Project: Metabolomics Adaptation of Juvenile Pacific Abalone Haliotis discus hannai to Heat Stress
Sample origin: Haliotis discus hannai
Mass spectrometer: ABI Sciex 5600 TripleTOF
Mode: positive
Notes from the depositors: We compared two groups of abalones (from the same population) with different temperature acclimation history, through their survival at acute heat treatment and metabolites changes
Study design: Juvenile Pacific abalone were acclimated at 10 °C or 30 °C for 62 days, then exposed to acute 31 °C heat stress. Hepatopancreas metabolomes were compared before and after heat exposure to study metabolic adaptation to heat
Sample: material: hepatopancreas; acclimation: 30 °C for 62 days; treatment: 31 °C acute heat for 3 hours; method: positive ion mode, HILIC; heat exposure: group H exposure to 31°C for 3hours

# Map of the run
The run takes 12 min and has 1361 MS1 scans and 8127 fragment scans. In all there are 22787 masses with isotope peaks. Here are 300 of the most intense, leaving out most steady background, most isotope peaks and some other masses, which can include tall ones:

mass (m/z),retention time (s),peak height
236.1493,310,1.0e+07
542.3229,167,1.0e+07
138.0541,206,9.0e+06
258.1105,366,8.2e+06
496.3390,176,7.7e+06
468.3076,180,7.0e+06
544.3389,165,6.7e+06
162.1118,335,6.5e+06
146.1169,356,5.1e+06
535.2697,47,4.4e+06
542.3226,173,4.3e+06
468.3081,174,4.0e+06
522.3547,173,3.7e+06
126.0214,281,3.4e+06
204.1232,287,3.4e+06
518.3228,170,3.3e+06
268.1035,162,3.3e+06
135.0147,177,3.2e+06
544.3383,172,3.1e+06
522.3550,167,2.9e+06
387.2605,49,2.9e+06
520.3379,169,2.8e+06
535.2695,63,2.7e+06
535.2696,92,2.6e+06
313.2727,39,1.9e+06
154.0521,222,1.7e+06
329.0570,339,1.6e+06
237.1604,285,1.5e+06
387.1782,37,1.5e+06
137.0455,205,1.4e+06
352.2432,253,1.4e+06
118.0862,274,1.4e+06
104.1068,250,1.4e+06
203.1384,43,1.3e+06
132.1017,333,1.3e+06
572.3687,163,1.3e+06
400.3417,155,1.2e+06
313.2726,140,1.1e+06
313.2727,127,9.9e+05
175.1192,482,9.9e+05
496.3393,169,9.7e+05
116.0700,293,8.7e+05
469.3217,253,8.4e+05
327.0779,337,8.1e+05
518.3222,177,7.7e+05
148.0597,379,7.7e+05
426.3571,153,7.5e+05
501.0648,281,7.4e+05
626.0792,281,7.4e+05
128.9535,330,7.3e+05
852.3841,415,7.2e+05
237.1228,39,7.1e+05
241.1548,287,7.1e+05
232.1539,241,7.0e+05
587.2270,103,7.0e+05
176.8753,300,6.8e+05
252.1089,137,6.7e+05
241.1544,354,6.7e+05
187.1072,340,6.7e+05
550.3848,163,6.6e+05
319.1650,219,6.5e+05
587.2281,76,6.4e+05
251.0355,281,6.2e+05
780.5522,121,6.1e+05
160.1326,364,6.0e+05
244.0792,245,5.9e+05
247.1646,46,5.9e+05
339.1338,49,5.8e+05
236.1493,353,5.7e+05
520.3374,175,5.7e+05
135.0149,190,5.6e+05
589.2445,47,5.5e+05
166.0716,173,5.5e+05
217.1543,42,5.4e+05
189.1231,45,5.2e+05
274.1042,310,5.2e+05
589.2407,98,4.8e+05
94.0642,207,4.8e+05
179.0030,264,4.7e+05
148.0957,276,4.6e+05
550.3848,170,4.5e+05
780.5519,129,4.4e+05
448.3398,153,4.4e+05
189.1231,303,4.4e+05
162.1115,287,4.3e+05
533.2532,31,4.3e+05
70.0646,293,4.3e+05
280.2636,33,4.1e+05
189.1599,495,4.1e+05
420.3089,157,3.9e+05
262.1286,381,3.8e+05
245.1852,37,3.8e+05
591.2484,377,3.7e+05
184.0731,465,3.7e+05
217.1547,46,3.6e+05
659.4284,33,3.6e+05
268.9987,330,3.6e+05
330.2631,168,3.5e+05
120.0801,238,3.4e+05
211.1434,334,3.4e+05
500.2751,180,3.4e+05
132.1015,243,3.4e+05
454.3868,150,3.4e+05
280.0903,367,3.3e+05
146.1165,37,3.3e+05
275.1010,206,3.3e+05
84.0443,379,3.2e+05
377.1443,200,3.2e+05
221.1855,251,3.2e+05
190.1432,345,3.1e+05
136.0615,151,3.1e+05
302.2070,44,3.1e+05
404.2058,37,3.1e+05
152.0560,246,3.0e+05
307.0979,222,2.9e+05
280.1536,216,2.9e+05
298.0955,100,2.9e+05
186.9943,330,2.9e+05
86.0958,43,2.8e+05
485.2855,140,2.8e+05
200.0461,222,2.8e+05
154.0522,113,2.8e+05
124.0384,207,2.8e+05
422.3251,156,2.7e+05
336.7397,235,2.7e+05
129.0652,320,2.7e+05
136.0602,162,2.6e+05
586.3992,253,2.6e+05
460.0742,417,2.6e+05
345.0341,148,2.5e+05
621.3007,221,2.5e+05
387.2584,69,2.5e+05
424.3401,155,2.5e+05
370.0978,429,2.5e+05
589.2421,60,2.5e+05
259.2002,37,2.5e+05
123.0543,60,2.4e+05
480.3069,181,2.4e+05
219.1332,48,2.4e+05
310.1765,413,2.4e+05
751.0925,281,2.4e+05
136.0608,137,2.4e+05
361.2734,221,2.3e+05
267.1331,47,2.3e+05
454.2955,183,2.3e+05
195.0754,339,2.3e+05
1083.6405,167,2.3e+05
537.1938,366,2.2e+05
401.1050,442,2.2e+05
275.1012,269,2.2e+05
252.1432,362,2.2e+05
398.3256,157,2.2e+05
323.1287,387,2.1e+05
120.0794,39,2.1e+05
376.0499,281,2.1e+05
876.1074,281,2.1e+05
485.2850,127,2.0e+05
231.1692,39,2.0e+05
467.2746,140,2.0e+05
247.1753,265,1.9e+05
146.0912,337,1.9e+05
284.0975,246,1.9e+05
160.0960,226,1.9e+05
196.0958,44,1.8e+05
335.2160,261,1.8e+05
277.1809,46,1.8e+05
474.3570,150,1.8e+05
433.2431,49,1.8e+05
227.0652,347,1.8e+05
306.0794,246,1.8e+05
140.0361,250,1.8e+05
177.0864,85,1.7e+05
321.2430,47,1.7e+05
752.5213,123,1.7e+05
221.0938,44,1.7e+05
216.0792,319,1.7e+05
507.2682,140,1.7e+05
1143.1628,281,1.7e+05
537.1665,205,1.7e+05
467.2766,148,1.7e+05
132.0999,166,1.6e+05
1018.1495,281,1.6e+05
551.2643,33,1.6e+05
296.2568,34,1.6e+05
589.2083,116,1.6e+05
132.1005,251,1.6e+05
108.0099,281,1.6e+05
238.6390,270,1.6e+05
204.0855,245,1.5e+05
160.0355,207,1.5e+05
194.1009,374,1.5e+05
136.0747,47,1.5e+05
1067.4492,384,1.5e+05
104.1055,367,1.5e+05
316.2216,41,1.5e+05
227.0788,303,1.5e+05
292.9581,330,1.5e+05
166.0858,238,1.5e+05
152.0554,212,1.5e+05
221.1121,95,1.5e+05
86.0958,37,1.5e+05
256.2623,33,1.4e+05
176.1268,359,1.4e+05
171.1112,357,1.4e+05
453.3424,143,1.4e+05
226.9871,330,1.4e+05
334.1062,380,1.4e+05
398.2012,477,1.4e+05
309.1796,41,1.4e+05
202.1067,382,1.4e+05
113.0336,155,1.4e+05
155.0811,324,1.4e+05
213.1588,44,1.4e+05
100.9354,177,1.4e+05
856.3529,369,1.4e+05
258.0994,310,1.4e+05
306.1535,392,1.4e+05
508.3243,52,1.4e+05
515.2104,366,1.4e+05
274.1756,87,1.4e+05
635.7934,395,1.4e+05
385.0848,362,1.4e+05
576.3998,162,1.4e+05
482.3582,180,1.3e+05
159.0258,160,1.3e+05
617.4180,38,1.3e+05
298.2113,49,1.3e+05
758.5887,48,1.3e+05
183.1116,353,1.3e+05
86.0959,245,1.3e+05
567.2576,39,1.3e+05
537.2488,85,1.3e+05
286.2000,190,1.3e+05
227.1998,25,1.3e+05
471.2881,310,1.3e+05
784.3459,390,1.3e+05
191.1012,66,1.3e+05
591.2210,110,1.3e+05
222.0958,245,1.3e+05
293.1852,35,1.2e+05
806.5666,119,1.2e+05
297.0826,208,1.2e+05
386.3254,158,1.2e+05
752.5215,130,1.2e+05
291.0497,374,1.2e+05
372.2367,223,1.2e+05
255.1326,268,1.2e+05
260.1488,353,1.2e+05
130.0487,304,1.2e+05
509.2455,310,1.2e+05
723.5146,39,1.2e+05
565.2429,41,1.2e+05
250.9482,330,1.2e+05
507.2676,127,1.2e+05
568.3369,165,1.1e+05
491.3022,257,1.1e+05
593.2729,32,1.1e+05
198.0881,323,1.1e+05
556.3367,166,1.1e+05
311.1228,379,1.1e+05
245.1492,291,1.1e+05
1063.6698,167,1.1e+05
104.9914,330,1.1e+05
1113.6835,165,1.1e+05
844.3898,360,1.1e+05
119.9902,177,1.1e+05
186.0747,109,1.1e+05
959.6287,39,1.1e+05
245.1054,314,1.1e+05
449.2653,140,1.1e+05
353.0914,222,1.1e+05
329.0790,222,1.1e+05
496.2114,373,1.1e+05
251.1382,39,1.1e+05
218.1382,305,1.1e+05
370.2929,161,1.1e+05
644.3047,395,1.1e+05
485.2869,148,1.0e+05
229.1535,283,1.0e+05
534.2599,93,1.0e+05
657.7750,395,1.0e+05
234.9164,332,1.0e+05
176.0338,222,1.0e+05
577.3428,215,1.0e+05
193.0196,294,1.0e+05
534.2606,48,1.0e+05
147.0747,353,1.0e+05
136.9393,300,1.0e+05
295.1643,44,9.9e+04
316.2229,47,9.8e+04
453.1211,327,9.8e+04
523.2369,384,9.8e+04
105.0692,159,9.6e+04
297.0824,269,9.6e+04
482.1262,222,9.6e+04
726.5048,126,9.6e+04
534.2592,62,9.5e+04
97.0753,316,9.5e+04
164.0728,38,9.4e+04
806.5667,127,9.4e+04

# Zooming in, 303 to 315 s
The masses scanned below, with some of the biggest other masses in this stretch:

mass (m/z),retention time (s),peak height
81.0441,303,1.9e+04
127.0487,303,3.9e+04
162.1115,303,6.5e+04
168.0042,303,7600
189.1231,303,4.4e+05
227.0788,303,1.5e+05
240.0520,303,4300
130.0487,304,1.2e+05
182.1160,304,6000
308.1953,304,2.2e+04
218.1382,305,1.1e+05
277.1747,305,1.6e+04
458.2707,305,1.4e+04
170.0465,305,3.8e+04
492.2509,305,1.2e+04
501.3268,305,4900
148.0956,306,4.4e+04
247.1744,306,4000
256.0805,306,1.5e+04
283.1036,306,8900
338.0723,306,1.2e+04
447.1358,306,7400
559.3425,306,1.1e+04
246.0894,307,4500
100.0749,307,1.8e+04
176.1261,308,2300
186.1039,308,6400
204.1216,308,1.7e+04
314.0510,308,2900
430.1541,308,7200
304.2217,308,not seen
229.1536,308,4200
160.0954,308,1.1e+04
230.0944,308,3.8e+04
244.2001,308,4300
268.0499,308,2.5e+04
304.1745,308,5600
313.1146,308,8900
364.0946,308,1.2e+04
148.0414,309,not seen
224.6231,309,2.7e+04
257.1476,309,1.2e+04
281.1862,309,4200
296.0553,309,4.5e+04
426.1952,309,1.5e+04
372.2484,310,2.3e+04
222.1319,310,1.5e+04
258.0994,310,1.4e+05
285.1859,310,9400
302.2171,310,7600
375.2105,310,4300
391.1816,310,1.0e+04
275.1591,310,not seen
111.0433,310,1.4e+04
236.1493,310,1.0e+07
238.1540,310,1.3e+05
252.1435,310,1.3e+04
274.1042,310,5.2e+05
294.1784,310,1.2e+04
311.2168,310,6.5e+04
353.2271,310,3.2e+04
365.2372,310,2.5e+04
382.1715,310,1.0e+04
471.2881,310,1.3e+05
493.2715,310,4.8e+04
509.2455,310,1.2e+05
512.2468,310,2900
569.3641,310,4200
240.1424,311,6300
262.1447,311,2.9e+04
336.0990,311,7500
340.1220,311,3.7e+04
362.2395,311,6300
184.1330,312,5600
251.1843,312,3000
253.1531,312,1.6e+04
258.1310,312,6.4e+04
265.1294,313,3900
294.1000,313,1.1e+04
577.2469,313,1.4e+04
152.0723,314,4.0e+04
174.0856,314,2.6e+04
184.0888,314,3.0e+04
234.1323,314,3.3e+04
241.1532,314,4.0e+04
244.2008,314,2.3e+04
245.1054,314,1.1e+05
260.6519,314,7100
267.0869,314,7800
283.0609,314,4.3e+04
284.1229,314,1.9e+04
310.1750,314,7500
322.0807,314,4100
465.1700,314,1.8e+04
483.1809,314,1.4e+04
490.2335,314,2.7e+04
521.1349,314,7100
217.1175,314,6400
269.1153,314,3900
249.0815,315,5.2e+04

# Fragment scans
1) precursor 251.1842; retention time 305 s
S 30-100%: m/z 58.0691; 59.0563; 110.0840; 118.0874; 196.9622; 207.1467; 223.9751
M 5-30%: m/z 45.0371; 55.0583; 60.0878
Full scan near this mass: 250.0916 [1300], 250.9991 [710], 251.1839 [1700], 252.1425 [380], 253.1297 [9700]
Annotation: No confident formula. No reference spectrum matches.

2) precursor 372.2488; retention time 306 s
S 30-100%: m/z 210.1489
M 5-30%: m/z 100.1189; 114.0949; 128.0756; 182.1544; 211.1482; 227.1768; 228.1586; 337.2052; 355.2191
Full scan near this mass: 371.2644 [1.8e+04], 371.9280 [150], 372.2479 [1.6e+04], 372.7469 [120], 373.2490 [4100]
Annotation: Best ion formula, uncertain: C18H34N3O5+. Confidence 0.65.
Assigned peaks:
  182.1544 C11H20NO+
  210.1489 C12H20NO2+
  211.1482 C16H19+
  227.1768 C12H23N2O2+

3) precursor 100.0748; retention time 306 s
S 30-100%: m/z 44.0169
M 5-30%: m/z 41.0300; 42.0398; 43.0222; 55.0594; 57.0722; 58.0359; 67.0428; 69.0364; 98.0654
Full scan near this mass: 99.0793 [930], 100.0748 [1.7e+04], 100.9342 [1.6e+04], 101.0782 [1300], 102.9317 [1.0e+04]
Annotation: The ion is C5H10NO+. This scan alone may not settle the call. Some main peaks are unassigned, so the spectrum may be mixed.

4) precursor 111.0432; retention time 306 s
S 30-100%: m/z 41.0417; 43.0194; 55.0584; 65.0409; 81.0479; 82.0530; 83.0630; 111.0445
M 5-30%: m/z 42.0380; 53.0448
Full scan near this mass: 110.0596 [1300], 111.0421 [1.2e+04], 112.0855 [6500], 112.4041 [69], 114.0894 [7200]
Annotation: Best ion formula, uncertain: C6H7O2+. May be an in-source fragment. Some main peaks are unassigned, so the spectrum may be mixed.

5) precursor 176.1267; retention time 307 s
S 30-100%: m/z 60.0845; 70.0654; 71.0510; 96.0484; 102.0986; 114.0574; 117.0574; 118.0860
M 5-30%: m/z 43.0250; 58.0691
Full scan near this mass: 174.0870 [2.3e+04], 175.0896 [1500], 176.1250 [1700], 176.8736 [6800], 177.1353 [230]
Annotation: Best ion formula, uncertain: C8H18NO3+. Some main peaks are unassigned, so the spectrum may be mixed.

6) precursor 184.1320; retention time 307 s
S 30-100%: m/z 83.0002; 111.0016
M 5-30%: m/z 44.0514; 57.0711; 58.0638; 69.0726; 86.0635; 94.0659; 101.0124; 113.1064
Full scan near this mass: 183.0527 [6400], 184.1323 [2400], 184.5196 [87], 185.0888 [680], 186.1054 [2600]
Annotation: Best ion formula, uncertain: C10H18NO2+.

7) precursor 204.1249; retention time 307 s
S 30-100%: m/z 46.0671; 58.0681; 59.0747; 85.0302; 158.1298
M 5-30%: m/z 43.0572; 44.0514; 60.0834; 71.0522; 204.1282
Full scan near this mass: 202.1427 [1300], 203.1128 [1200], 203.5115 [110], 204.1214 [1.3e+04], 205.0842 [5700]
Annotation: Precursor loses C6H10O4 to 58.0681. By mass alone: 85.0302 C4H5O2+, 46.0671 C2H8N+, 44.0514 C2H6N+. No confident formula. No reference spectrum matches.

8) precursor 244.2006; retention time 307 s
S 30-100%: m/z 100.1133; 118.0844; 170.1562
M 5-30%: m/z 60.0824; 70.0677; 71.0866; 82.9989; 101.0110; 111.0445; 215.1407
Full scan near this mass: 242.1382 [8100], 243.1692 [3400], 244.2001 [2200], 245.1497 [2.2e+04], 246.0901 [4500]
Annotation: Best ion formula, uncertain: C12H26N3O2+. The call may need more than this one scan. Confidence 0.69.
Ranked candidates for C12H25N3O2 [M+H]+:
  6-amino-N-(6-amino-6-oxohexyl)hexanamide, NCCCCCC(=O)NCCCCCC(N)=O (in silico) (12%)
  not listed (88%)
Assigned peaks:
  60.0824 C3H10N+
  71.0866 C5H11+
  100.1133 C6H14N+
  111.0445 C6H7O2+
  170.1562 C10H20NO+ loss of C2H6N2O

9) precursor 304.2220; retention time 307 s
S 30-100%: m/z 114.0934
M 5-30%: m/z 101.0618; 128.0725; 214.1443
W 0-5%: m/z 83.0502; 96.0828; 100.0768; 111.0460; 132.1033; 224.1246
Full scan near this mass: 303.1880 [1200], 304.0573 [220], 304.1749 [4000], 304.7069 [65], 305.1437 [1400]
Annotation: Best ion formula, uncertain: C14H30N3O4+. Confidence 0.54.
Assigned peaks:
  101.0618 C5H9O2+
  114.0934 C6H12NO+
  128.0725 C6H10NO2+
  214.1443 C11H20NO3+ loss of C3H10N2O

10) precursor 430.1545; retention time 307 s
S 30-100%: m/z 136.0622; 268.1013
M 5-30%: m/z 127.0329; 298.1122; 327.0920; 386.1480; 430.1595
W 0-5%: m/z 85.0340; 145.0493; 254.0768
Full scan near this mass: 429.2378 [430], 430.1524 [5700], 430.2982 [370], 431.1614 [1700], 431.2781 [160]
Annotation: [M+H]+ of C16H23N5O9; a weak lead is Nc1ncnc2c1ncn2C1OC(CO)C(OC2OC(CO)C(O)C(O)C2O)C1O or something close to it. Confidence 0.51. Class: Purine nucleosides. This scan alone may not settle the call.
Ranked candidates for C16H23N5O9 [M+H]+:
  Nc1ncnc2c1ncn2C1OC(CO)C(OC2OC(CO)C(O)C(O)C2O)C1O (22%)
  Nc1ncnc2c1ncn2C1OC(COC2OC(CO)C(O)C(O)C2O)C(O)C1O (in silico) (6%)
  not listed (72%)

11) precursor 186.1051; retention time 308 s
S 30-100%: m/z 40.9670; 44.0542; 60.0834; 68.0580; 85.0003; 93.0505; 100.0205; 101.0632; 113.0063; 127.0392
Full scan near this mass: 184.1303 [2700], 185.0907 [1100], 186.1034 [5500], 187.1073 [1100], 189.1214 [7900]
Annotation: The ion is C8H16N3S+. May be an in-source fragment. Some main peaks are unassigned, so the spectrum may be mixed.

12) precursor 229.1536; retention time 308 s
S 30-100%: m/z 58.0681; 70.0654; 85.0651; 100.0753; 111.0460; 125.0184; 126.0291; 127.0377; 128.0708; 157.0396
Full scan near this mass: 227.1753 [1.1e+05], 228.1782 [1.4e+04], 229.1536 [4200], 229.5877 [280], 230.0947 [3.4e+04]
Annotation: Best ion formula, uncertain: C11H21N2O3+. The call may need more than this one scan.

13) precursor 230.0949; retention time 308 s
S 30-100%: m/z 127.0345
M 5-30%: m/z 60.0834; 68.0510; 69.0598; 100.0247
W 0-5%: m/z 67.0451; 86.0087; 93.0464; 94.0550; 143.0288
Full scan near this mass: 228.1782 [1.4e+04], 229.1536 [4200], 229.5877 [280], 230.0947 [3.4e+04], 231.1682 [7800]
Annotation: [M+H]+, C9H15N3O2S, C[N+](C)(C)C(Cc1c[nH]c(=S)[nH]1)C(=O)[O-], Ergothioneine [level 2]. Class: Carboxylic acids and derivatives.
Assigned peaks:
  68.0510 C4H6N+
  127.0345 C5H7N2S+
  143.0288 C5H7N2OS+ loss of C4H9NO

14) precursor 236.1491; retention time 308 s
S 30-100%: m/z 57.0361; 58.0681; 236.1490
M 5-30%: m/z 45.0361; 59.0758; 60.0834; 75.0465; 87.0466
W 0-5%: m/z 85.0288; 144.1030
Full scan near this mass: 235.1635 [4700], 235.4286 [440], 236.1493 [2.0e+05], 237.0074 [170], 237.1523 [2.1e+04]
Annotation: Best ion formula, uncertain: C10H22NO5+. This ion alone may not settle the call. Some main peaks are unassigned, so the spectrum may be mixed.

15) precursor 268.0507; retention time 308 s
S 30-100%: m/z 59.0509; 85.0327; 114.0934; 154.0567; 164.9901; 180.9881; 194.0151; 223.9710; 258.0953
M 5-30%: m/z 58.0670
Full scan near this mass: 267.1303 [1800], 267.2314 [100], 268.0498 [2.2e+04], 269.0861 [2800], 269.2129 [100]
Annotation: Elutes with scan 13, and the two masses fit one molecule, C9H15N3O2S, as [M+H]+ there and [M+K]+ here. The ion is then C9H15KN3O2S+.

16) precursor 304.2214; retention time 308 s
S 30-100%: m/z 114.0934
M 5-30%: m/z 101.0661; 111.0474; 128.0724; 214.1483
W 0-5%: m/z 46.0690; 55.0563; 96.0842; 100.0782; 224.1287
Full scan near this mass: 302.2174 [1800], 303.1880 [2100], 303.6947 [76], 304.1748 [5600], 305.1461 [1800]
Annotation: Best ion formula, uncertain: C14H30N3O4+. Confidence 0.54.
Assigned peaks:
  114.0934 C6H12NO+
  128.0724 C6H10NO2+

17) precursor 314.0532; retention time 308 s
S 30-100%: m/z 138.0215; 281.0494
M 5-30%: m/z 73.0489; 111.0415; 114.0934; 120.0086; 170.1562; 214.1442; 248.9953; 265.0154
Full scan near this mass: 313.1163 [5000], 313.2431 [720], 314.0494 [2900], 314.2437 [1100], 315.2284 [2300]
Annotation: Precursor loses C6H8O6 to 138.0215. By mass alone: 114.0934 C6H12NO+. No confident formula. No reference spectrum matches.

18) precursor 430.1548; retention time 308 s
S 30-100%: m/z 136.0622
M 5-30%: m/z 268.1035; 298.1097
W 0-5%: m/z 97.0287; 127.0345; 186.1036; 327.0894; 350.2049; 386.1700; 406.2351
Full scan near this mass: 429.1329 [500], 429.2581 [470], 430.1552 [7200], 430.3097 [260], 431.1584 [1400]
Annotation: [M+H]+ of C16H23N5O9; a weak lead is Nc1ncnc2c1ncn2C1OC(CO)C(OC2OC(CO)C(O)C(O)C2O)C1O or something close to it. Confidence 0.51. Class: Purine nucleosides.
Ranked candidates for C16H23N5O9 [M+H]+:
  Nc1ncnc2c1ncn2C1OC(CO)C(OC2OC(CO)C(O)C(O)C2O)C1O (24%)
  Nc1ncnc2c1ncn2C1OC(COC2OC(CO)C(O)C(O)C2O)C(O)C1O (in silico) (7%)
  not listed (69%)
Assigned peaks:
  386.1700 C15H24N5O7+ loss of CO2

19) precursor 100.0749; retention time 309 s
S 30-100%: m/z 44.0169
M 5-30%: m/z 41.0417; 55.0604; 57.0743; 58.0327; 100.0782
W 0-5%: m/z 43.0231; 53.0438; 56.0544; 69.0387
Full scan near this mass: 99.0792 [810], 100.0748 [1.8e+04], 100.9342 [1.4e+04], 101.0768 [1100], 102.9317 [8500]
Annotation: The ion is C5H10NO+. May be an in-source fragment. Some main peaks are unassigned, so the spectrum may be mixed.

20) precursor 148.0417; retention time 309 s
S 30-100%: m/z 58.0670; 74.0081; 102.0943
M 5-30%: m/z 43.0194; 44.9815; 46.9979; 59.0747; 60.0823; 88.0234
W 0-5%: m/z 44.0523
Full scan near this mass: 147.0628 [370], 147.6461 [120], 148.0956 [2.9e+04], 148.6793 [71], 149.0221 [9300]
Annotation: No confident formula. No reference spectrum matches.

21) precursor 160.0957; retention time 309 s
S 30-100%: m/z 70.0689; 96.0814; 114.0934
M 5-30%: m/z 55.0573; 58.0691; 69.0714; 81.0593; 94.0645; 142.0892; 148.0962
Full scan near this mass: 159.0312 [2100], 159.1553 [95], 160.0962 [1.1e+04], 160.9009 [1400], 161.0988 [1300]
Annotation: C7H14NO3+; most likely C7H13NO3 as [M+H]+. No structure assigned. This scan alone may not settle the call. Confidence 0.88.
Ranked candidates:
  Betonicine, C[N+]1(C)CC(O)CC1C(=O)[O-] as [M+H]+ (42%)
  4-hydroxy-1,1-dimethyl-3-pyrrolidin-1-iumcarboxylic acid, C[N+]1(C)CC(O)C(C(=O)O)C1 as [M]+ (20%)
  4-(ethylamino)oxolane-3-carboxylic acid, CCNC1COCC1C(=O)O as [M+H]+ (3%)
  not listed (35%)
Assigned peaks:
  69.0714 C5H9+ loss of C2H5NO3
  94.0645 C6H8N+
  96.0814 C6H10N+ loss of CH2O2 + H2O
  114.0934 C6H12NO+ loss of CH2O2

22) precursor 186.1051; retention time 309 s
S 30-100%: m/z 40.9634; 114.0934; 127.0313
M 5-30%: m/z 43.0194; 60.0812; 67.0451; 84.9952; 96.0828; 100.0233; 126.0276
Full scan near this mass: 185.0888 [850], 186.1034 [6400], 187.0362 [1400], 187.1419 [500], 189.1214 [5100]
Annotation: Best ion formula, uncertain: C8H16N3S+. May be an in-source fragment. Some main peaks are unassigned, so the spectrum may be mixed.

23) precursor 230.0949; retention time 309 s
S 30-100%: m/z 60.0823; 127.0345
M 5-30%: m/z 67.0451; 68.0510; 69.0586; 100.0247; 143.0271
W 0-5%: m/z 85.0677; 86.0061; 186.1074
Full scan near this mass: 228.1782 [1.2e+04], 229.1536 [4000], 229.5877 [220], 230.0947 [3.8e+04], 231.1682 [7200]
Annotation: Ergothioneine, C9H15N3O2S, [M+H]+, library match (level 2). SMILES C[N+](C)(C)C(Cc1c[nH]c(=S)[nH]1)C(=O)[O-]. Belongs to Organic acids and derivatives > Carboxylic acids and derivatives.
Assigned peaks:
  60.0823 C3H10N+ protonated trimethylamine
  68.0510 C4H6N+
  86.0061 C3H4NS+
  127.0345 C5H7N2S+
  143.0271 C5H7N2OS+ loss of C4H9NO
  186.1074 C8H16N3S+ loss of CO2

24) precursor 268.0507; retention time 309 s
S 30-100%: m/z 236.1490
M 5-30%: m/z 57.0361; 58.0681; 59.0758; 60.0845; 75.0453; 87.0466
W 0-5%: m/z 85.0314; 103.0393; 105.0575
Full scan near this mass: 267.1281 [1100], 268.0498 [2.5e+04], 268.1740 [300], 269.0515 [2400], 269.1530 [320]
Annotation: Elutes with scan 13, and together they fit one molecule, C9H15N3O2S, as [M+H]+ there and [M+K]+ here. That would make the ion C9H15KN3O2S+.

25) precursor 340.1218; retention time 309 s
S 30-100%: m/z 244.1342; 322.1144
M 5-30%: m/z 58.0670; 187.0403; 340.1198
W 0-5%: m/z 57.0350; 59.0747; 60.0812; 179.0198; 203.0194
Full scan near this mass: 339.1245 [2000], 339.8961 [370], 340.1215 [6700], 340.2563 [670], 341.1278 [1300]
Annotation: Precursor loses H2O to 322.1144. By mass alone: 58.0670 C3H8N+. No confident formula. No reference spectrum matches.

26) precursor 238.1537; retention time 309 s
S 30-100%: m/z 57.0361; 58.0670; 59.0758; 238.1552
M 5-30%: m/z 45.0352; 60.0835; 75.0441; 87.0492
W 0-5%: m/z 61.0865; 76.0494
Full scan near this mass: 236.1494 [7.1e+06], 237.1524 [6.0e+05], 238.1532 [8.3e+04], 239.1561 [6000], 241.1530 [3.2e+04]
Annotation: By mass alone: 75.0441 C3H7O2+, 58.0670 C3H8N+, 45.0352 C2H5O+. No confident formula. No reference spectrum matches.

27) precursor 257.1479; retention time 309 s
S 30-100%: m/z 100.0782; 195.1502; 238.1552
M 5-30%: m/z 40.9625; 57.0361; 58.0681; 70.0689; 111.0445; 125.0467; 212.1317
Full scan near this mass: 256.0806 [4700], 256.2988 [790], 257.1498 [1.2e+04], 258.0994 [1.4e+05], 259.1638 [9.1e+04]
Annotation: No confident formula. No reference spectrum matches.

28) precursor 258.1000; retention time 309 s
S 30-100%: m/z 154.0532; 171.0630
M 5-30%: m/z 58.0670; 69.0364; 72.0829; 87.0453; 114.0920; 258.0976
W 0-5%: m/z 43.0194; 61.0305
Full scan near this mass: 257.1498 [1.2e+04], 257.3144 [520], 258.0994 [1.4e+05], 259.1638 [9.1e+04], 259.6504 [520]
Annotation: Best ion formula, uncertain: C8H20NO6S+. Confidence 0.81.
Ranked candidates for C8H20NO6S [M]+:
  C[N+](C)(CCS(=O)(=O)O)CC(O)C(O)CO (in silico) (15%)
  not listed (85%)
Assigned peaks:
  43.0194 C2H3O+
  58.0670 C3H8N+
  72.0829 C4H10N+
  87.0453 C4H7O2+
  114.0920 C6H12NO+
  154.0532 C4H12NO3S+

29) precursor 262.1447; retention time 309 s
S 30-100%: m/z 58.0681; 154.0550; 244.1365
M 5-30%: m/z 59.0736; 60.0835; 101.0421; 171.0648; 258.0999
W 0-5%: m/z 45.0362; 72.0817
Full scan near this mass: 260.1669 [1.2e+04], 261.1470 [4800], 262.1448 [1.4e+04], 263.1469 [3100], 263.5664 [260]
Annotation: Best ion formula, uncertain: C15H20NO3+. Some main peaks are unassigned, so the spectrum may be mixed.

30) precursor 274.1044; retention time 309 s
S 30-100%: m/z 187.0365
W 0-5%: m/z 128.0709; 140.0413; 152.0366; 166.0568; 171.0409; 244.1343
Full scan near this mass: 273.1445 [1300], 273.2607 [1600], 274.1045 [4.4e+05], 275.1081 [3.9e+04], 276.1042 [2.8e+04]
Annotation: Appears at about the same time as scan 14, and together they fit one molecule, C10H21NO5, as [M+H]+ there and [M+K]+ here. From this scan alone: Formula candidates: C8H21NO7P+, score 0.27. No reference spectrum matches.

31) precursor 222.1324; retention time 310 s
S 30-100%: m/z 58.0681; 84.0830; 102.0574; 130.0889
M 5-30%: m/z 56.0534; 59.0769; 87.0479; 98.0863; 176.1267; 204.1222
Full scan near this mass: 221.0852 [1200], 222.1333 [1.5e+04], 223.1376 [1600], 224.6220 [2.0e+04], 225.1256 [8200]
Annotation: By mass alone: 84.0830 C5H10N+. Commonly read as 84.0830 (lysine or pipecolate immonium), though other structures fit. No confident formula. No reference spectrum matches.

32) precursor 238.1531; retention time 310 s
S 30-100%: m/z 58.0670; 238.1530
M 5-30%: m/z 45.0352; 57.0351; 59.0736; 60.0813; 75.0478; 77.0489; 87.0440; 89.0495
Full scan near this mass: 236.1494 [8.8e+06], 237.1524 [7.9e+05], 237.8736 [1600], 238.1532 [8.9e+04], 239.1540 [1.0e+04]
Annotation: By mass alone: 87.0440 C4H7O2+, 60.0813 C3H10N+, 58.0670 C3H8N+, 57.0351 C3H5O+, 45.0352 C2H5O+. Formula candidates: C12H20N3O2+, score 0.30. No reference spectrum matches.

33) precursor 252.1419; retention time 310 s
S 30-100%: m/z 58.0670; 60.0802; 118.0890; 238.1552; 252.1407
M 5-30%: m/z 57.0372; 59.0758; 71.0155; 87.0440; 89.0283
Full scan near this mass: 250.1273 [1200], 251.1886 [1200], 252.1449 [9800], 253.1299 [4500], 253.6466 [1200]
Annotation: By mass alone: 87.0440 C4H7O2+, 60.0802 C3H10N+, 58.0670 C3H8N+. No confident formula. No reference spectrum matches.

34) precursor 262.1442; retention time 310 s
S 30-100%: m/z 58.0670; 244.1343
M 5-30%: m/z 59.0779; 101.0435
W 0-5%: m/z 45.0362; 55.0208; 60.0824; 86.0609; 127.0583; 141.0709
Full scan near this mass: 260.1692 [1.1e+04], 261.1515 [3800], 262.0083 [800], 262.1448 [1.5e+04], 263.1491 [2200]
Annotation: Best ion formula, uncertain: C15H20NO3+. Confidence 0.51.
Assigned peaks:
  58.0670 C3H8N+
  244.1343 C15H18NO2+ loss of H2O

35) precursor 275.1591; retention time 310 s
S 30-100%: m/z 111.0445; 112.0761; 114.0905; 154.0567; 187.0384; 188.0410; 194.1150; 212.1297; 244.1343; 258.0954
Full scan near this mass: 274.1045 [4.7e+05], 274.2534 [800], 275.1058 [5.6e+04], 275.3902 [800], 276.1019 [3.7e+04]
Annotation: Best ion formula, uncertain: C12H23N2O5+. This ion alone may not settle the call.

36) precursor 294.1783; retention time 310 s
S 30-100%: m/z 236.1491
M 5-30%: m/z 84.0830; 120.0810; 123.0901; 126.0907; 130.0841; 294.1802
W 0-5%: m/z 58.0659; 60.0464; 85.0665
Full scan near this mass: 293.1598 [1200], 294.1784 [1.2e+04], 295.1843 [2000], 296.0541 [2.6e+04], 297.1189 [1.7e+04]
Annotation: C13H25N3NaO3+; most likely C13H25N3O3 as [M+Na]+. No structure assigned. This ion alone may not settle the call. Confidence 0.75.
Assigned peaks:
  84.0830 C5H10N+
  120.0810 C8H10N+
  123.0901 C5H12N2Na+
  126.0907 C5H13NNaO+
  294.1802 C13H25N3NaO3+ precursor

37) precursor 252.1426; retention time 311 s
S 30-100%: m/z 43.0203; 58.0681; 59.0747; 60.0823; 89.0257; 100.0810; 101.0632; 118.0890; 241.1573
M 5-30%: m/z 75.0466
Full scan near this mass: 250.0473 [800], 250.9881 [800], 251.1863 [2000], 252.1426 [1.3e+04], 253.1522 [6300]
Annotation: By mass alone: 60.0823 C3H10N+. No confident formula. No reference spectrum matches.

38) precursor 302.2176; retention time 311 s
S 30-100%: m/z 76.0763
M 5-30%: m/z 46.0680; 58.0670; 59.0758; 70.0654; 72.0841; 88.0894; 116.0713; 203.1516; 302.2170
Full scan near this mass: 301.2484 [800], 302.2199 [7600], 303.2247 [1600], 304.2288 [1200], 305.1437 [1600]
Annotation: By mass alone: 116.0713 C5H10NO2+, 76.0763 C3H10NO+, 70.0654 C4H8N+, 58.0670 C3H8N+. No confident formula. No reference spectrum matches.

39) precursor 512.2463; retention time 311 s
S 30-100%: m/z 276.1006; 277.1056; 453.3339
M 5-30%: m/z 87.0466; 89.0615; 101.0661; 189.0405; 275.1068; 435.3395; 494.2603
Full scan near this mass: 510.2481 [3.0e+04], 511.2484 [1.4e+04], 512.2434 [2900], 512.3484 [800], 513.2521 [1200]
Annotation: Best ion formula, uncertain: C25H38NO10+. The call may need more than this one scan. Confidence 0.69.
Assigned peaks:
  89.0615 C4H9O2+
  189.0405 C7H9O6+
  275.1068 C19H15O2+
  277.1056 C22H13+

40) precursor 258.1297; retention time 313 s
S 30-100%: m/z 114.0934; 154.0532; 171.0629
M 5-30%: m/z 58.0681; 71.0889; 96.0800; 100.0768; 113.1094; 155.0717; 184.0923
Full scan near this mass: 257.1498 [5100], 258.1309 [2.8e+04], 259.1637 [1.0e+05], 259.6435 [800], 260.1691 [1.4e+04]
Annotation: Elutes with scan 14, and together they fit one molecule, C10H21NO5, as [M+H]+ there and [M+Na]+ here. Going by this scan only: Precursor loses C6H10O5 to 96.0800. By mass alone: 114.0934 C6H12NO+, 113.1094 C6H13N2+. No confident formula. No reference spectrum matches.

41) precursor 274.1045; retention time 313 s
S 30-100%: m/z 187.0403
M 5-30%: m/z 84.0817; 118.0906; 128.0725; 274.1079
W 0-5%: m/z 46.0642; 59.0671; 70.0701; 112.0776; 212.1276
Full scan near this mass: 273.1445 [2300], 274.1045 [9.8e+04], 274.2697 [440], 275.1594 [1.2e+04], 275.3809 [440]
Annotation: Appears at about the same time as scan 14, and the two masses fit one molecule, C10H21NO5, as [M+H]+ there and [M+K]+ here. Going by this scan only: By mass alone: 84.0817 C5H10N+. Formula candidates: C15H16NO4+, score 0.42. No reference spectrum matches.

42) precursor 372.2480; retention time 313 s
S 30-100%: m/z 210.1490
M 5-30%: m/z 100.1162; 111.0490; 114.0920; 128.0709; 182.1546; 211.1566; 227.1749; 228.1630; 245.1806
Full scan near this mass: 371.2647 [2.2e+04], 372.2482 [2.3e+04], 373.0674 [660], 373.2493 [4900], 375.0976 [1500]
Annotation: Best ion formula, uncertain: C18H34N3O5+. Confidence 0.65.
Assigned peaks:
  114.0920 C6H12NO+
  128.0709 C6H10NO2+
  182.1546 C11H20NO+
  210.1490 C12H20NO2+
  228.1630 C12H22NO3+

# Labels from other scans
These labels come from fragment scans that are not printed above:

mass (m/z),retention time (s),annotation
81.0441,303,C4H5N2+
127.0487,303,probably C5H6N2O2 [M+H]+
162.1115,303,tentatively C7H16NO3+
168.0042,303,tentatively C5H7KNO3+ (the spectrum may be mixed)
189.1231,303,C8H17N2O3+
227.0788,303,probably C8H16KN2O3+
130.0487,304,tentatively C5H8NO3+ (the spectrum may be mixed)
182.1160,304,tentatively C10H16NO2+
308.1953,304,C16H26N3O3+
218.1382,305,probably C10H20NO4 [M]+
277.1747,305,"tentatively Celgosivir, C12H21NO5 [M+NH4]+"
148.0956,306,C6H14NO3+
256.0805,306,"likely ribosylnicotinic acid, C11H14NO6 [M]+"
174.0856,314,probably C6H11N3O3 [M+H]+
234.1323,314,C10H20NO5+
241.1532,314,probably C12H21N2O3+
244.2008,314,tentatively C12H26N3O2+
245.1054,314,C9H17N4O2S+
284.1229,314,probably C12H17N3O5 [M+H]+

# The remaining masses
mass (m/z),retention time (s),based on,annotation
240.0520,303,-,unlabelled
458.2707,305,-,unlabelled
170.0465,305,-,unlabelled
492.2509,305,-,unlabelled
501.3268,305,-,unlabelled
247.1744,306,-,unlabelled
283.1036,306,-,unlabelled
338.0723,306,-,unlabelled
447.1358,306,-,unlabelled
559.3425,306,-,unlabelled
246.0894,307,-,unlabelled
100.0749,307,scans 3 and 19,probably C5H10NO+ (the spectrum may be mixed)
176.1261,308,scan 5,tentatively C8H18NO3+ (the spectrum may be mixed)
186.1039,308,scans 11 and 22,probably C8H16N3S+ (the spectrum may be mixed)
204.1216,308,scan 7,unlabelled
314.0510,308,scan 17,unlabelled
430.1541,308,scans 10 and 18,"tentatively Nc1ncnc2c1ncn2C1OC(CO)C(OC2OC(CO)C(O)C(O)C2O)C1O or an isomer, C16H23N5O9 [M+H]+"
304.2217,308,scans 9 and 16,"tentatively C14H30N3O4+ (not in the survey scan, so doubtful)"
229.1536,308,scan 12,tentatively C11H21N2O3+
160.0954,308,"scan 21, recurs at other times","probably C7H13NO3 [M+H]+ (perhaps background, or a peak's tail)"
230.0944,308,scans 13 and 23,"putatively Ergothioneine, C9H15N3O2S [M+H]+"
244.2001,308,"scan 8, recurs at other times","tentatively C12H26N3O2+ (perhaps background, or a peak's tail)"
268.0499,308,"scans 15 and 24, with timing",probably [M+K]+ of the molecule that gives 230.0944 (putatively Ergothioneine)
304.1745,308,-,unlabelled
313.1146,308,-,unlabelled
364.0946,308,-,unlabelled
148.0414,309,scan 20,unlabelled
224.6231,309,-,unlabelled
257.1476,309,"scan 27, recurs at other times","unlabelled (perhaps background, or a peak's tail)"
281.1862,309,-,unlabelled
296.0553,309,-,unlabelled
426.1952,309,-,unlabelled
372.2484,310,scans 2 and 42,tentatively C18H34N3O5+
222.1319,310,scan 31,unlabelled
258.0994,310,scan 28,tentatively C8H20NO6S+
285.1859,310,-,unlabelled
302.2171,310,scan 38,unlabelled
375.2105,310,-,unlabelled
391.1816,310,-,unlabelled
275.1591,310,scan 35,"tentatively C12H23N2O5+ (not in the survey scan, so doubtful)"
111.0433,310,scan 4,tentatively C6H7O2+ (the spectrum may be mixed)
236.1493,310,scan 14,"tentatively C10H22NO5+ (the spectrum may be mixed), which with 258.1310, 274.1042, 471.2881, 493.2715 and 509.2455 fits [M+H]+ of C10H21NO5"
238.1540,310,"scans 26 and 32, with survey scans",probably an isotope peak of 236.1493
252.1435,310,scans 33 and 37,unlabelled
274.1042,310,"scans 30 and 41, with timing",probably [M+K]+ of the molecule that gives 236.1493 (tentatively C10H21NO5)
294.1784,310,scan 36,probably C13H25N3O3 [M+Na]+
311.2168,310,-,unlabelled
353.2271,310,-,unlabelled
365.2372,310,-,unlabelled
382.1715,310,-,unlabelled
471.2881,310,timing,probably [2M+H]+ of the molecule that gives 236.1493 (tentatively C10H21NO5)
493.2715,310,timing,probably [2M+Na]+ of the molecule that gives 236.1493 (tentatively C10H21NO5)
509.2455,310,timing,probably [2M+K]+ of the molecule that gives 236.1493 (tentatively C10H21NO5)
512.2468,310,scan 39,tentatively C25H38NO10+
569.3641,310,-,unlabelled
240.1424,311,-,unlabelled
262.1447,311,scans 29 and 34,tentatively C15H20NO3+ (the spectrum may be mixed)
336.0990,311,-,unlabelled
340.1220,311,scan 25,unlabelled
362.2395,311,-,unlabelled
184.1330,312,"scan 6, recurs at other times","tentatively C10H18NO2+ (perhaps background, or a peak's tail)"
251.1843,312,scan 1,unlabelled
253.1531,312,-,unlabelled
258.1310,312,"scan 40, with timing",probably [M+Na]+ of the molecule that gives 236.1493 (tentatively C10H21NO5)
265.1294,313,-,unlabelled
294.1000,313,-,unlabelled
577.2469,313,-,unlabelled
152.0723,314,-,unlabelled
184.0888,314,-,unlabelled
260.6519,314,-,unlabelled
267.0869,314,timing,probably [M+Na]+ of the molecule that gives 245.1054 (C9H16N4O2S)
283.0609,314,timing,probably [M+K]+ of the molecule that gives 245.1054 (C9H16N4O2S)
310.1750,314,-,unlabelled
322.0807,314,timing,probably [M+K]+ of the molecule that gives 284.1229 (C12H17N3O5)
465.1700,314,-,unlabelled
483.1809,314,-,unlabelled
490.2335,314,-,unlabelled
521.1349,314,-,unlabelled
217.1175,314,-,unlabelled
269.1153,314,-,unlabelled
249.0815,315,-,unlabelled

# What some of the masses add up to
- At 308 s, 2 masses probably come from one molecule, putatively Ergothioneine (C9H15N3O2S): 230.0944 [M+H]+ and 268.0499 [M+K]+.
- At 310 s, 6 masses probably come from one molecule, C10H21NO5: 236.1493 [M+H]+, 258.1310 [M+Na]+, 274.1042 [M+K]+, 471.2881 [2M+H]+, 493.2715 [2M+Na]+ and 509.2455 [2M+K]+.
- At 314 s, 2 masses probably come from one molecule, C12H17N3O5: 284.1229 [M+H]+ and 322.0807 [M+K]+.
- At 314 s, 3 masses probably come from one molecule, C9H16N4O2S: 245.1054 [M+H]+, 267.0869 [M+Na]+ and 283.0609 [M+K]+.